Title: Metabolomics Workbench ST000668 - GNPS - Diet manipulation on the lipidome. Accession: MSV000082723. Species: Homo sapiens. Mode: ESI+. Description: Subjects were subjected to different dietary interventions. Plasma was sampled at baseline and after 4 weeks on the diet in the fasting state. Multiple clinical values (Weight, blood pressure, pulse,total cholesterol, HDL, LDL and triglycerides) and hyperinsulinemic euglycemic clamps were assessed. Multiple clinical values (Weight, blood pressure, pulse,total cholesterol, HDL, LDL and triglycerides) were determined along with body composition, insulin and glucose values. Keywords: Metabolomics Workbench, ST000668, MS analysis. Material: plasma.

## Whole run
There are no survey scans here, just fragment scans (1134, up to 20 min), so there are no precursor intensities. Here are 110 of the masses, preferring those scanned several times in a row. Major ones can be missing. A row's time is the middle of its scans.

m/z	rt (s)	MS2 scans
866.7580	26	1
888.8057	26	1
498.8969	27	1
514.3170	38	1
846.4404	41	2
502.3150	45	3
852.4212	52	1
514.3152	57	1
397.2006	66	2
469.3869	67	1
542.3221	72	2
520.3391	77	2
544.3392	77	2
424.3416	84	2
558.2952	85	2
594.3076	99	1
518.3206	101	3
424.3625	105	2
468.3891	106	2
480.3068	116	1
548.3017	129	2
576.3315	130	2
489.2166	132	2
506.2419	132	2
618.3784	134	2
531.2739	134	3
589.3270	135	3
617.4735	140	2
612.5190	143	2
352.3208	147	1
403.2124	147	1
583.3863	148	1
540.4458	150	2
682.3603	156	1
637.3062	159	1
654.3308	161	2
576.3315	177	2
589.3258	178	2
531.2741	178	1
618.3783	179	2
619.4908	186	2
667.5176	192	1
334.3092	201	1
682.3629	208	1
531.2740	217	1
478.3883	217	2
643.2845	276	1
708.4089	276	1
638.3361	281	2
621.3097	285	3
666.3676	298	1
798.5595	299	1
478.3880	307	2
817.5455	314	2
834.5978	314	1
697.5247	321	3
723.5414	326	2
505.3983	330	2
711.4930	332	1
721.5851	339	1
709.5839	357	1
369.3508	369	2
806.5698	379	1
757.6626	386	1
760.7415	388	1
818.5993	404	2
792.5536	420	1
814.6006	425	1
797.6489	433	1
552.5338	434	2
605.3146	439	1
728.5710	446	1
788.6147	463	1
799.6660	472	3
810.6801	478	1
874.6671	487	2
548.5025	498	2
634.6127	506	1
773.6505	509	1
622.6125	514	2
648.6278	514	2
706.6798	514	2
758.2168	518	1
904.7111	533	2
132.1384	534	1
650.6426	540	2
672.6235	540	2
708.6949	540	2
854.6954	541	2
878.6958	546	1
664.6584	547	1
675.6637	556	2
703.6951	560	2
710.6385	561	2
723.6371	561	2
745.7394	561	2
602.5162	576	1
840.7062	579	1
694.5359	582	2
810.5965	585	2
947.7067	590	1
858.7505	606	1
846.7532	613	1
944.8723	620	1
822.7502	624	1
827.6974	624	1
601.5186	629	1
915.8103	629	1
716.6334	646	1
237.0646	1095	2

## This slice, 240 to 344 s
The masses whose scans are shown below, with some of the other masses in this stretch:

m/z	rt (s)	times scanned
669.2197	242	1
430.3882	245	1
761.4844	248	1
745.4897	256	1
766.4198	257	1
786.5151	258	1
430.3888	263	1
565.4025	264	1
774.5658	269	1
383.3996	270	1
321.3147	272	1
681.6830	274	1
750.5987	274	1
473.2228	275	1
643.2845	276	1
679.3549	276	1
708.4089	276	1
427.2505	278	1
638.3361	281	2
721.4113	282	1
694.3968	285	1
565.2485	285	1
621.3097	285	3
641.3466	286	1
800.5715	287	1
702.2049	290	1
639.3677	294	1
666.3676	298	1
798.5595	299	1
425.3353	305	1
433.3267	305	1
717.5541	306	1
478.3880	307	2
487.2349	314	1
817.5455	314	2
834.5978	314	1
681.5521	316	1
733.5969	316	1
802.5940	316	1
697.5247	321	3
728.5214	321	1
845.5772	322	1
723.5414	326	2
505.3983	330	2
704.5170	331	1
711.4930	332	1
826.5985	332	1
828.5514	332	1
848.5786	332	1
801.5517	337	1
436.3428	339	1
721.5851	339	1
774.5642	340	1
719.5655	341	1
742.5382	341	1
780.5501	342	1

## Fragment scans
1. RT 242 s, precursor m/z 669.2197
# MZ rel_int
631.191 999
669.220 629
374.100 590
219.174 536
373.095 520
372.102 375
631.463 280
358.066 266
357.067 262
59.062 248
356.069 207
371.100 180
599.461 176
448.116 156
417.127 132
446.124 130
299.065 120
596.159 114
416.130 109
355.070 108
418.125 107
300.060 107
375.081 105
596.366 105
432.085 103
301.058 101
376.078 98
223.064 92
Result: Likely siloxane background ion. This scan alone may not settle the call. Estimated probability 0.93.

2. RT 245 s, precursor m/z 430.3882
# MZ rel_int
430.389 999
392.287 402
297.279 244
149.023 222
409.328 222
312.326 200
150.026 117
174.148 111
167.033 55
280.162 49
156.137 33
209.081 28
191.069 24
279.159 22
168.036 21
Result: C25H52NO4+; most likely C25H51NO4 as [M+H]+. No structure assigned.

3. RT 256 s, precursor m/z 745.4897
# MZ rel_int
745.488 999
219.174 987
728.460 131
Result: [M+NH4]+ of C44H61N3O6; best candidate, uncertain: CC(C)(C)c1cc(Cn2c(=O)n(Cc3cc(C(C)(C)C)c(O)c(C(C)(C)C)c3)c(=O)n(Cc3cc(C(C)(C)C)c(O)c(C(C)(C)C)c3)c2=O)ccc1O. Estimated probability 0.67. Class: Benzene and substituted derivatives.
Possible structures for C44H61N3O6 [M+NH4]+ (probability):
  CC(C)(C)c1cc(Cn2c(=O)n(Cc3cc(C(C)(C)C)c(O)c(C(C)(C)C)c3)c(=O)n(Cc3cc(C(C)(C)C)c(O)c(C(C)(C)C)c3)c2=O)ccc1O, p=0.67
  none of these, p=0.33
Assigned peaks:
  m/z 219.174 C15H23O+
  m/z 728.460 C44H62N3O6+ (loss of NH3)
  m/z 745.488 precursor

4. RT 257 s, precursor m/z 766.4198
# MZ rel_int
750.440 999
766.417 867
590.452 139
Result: Appears at about the same time as scan 3, and the two masses fit one molecule, C44H61N3O6, as [M+NH4]+ there and [M+K]+ here. That would make the ion C44H61KN3O6+.

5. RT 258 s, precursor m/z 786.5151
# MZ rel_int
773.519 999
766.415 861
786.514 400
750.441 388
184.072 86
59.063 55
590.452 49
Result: Tentative composition C46H68N5O6+. Another ion of the same compound would help confirm this. Some main peaks are unassigned, so the spectrum may be mixed.

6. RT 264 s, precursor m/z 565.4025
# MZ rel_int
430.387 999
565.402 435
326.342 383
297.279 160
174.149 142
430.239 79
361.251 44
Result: Candidate ion formulas, none certain: C32H57N2O4S+ 0.09.

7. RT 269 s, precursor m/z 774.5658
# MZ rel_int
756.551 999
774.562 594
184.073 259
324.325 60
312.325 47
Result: Tentatively the lipid PC 34:2;O (C42H80NO9P, [M+H]+). This scan alone may not settle the call. Estimated probability 0.69.
Assigned peaks:
  m/z 184.073 C5H15NO4P+
  m/z 312.325 C20H42NO+
  m/z 324.325 C21H42NO+
  m/z 756.551 C42H79NO8P+ (loss of H2O)
  m/z 774.562 precursor

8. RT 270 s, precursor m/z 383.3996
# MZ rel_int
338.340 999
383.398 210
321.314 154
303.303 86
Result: Tentative composition C24H51N2O+. Estimated probability 0.83.
Assigned peaks:
  m/z 338.340 C22H44NO+ (loss of C2H7N)
  m/z 383.398 precursor

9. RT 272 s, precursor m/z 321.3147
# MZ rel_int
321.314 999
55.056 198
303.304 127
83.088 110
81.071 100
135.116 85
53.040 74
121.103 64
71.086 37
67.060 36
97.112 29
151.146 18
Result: Tentative composition C22H41O+.

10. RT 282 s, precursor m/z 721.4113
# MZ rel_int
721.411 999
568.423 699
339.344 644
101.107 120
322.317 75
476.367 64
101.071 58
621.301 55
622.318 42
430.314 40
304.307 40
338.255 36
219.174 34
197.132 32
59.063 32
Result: Low-mass fragments fit 101.107 C5H13N2+, 101.071 C4H9N2O+.

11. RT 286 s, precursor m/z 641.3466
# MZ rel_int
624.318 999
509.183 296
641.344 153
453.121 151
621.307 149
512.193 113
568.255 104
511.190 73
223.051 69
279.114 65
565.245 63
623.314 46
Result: Precursor loses NH3 to 624.318. Candidate ion formulas, none certain: C41H45N4O3+ 0.23.

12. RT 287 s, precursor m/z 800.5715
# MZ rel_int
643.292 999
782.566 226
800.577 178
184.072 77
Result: Tentative composition C44H81NO9P+. The selected precursor is its M+2 isotope peak.

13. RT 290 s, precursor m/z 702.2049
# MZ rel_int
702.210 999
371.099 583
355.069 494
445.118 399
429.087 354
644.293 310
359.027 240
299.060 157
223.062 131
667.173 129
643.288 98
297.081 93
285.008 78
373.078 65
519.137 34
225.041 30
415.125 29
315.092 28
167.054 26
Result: Likely siloxane background ion. Estimated probability 0.95.

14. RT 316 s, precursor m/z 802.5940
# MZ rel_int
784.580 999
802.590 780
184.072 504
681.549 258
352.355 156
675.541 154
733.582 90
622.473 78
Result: Tentatively the lipid PC 36:2;O (C44H84NO9P, [M+H]+). Estimated probability 0.65.
Assigned peaks:
  m/z 184.072 C5H15NO4P+
  m/z 352.355 C23H46NO+
  m/z 784.580 C44H83NO8P+ (loss of H2O)
  m/z 802.590 precursor

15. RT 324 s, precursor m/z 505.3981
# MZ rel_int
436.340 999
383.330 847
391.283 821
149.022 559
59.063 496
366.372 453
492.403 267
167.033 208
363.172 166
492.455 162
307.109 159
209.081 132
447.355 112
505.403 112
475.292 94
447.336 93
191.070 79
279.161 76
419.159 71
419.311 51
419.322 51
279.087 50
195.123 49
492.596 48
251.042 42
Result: Candidate ion formulas, none certain: C30H53N2O4+ 0.59. The first would be C30H52N2O4 as [M+H]+. Under C30H53N2O4+: fragments: 447.355 C27H47N2O3+, 436.340 C26H46NO4+, 391.283 C24H39O4+, 383.330 C27H43O+, 366.372 C24H48NO+, 209.081 C11H13O4+, 191.070 C11H11O3+, 167.033 C8H7O4+, 149.022 C8H5O3+.

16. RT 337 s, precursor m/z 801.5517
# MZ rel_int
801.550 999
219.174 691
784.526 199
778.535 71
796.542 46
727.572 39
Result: [M+NH4]+ of C48H69N3O6; best candidate, uncertain: Irganox 3114, CC(C)(C)c1cc(Cn2c(=O)n(Cc3cc(C(C)(C)C)c(O)c(C(C)(C)C)c3)c(=O)n(Cc3cc(C(C)(C)C)c(O)c(C(C)(C)C)c3)c2=O)cc(C(C)(C)C)c1O. Estimated probability 0.64. Class: Benzene and substituted derivatives.
Possible structures for C48H69N3O6 [M+NH4]+ (probability):
  Irganox 3114, CC(C)(C)c1cc(Cn2c(=O)n(Cc3cc(C(C)(C)C)c(O)c(C(C)(C)C)c3)c(=O)n(Cc3cc(C(C)(C)C)c(O)c(C(C)(C)C)c3)c2=O)cc(C(C)(C)C)c1O, p=0.64
  none of these, p=0.36
Assigned peaks:
  m/z 219.174 C15H23O+
  m/z 784.526 C48H70N3O6+ (loss of NH3)
  m/z 801.550 precursor

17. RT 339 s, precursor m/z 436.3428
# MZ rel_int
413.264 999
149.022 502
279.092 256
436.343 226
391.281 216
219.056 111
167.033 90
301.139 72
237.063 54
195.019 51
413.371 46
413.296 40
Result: Composition C26H46NO4+; not identified further. This scan alone may not settle the call. Some main peaks are unassigned, so the spectrum may be mixed.

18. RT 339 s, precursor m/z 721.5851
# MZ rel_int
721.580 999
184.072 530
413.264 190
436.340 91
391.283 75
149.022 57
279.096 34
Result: C39H82N2O7P+; most likely C39H81N2O7P as [M+H]+. No structure assigned. Estimated probability 0.77.
Assigned peaks:
  m/z 149.022 C8H5O3+
  m/z 184.072 C5H15NO4P+
  m/z 391.283 C24H39O4+
  m/z 413.264 C19H42O7P+
  m/z 721.580 precursor

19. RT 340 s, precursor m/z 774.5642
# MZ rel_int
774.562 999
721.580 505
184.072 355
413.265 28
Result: Tentative composition C42H81NO9P+. This scan alone may not settle the call.

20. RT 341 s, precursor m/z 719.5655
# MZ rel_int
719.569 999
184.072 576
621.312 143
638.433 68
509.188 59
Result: C39H80N2O7P+; most likely C39H79N2O7P as [M+H]+. No structure assigned. This scan alone may not settle the call. Estimated probability 0.75.
Assigned peaks:
  m/z 184.072 C5H15NO4P+
  m/z 719.569 precursor

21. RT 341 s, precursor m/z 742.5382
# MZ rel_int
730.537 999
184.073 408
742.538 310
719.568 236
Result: Candidate ion formulas, none certain: C41H77NO8P+ 0.25.

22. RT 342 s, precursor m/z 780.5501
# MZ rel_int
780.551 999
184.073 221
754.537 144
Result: C44H79NO8P+; most likely C44H78NO8P as [M+H]+. No structure assigned. Estimated probability 0.81. Class: Glycerophospholipids.
Assigned peaks:
  m/z 184.073 C5H15NO4P+
  m/z 754.537 C42H77NO8P+ (loss of C2H2)
  m/z 780.551 precursor

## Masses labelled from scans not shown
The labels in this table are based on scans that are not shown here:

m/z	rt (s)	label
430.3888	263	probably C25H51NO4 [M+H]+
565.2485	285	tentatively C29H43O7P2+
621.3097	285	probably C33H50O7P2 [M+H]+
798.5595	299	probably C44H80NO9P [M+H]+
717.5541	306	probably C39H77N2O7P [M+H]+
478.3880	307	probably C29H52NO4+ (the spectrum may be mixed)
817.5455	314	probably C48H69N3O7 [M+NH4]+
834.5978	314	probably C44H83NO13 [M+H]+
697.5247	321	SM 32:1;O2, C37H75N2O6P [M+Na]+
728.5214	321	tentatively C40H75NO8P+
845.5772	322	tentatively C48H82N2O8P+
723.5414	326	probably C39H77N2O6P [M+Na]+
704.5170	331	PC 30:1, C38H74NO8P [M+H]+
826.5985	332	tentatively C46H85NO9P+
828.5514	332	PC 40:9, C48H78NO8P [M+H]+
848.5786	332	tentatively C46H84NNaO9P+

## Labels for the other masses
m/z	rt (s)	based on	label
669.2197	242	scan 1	probably a siloxane background ion
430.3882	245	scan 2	probably C25H51NO4 [M+H]+
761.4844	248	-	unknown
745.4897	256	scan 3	tentatively CC(C)(C)c1cc(Cn2c(=O)n(Cc3cc(C(C)(C)C)c(O)c(C(C)(C)C)c3)c(=O)n(Cc3cc(C(C)(C)C)c(O)c(C(C)(C)C)c3)c2=O)ccc1O, C44H61N3O6 [M+NH4]+, usually a lab contaminant
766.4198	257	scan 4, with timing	probably [M+K]+ of the molecule that gives 745.4897 (C44H61N3O6), usually a lab contaminant
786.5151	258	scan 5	tentatively C46H68N5O6+ (the spectrum may be mixed)
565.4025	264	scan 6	unknown
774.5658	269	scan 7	tentatively PC 34:2;O, C42H80NO9P [M+H]+
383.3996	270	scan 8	tentatively C24H51N2O+
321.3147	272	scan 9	tentatively C22H41O+
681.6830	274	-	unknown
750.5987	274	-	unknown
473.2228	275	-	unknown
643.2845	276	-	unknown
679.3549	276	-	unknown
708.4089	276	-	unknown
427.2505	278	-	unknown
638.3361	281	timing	probably [M+NH4]+ of the molecule that gives 621.3097 (C33H50O7P2)
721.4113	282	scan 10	unknown
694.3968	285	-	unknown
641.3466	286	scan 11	unknown
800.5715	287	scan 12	perhaps an isotope peak of C44H81NO9P+
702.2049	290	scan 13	probably a siloxane background ion
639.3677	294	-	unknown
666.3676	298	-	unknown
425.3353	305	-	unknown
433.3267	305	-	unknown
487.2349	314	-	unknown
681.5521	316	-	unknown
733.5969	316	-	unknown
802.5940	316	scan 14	tentatively PC 36:2;O, C44H84NO9P [M+H]+
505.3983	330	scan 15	unknown
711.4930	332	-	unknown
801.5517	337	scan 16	tentatively Irganox 3114, C48H69N3O6 [M+NH4]+, usually a lab contaminant
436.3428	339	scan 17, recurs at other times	probably C26H46NO4+ (the spectrum may be mixed) (perhaps background, or a peak's tail)
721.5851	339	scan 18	probably C39H81N2O7P [M+H]+
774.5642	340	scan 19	tentatively C42H81NO9P+
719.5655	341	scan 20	probably C39H79N2O7P [M+H]+
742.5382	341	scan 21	unknown
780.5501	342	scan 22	probably C44H78NO8P [M+H]+

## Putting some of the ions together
- At 256 s, 2 masses probably come from one molecule, tentatively CC(C)(C)c1cc(Cn2c(=O)n(Cc3cc(C(C)(C)C)c(O)c(C(C)(C)C)c3)c(=O)n(Cc3cc(C(C)(C)C)c(O)c(C(C)(C)C)c3)c2=O)ccc1O (C44H61N3O6), usually a lab contaminant: 745.4897 [M+NH4]+ and 766.4198 [M+K]+.
- At 285 s, 2 masses probably come from one molecule, C33H50O7P2: 621.3097 [M+H]+ and 638.3361 [M+NH4]+.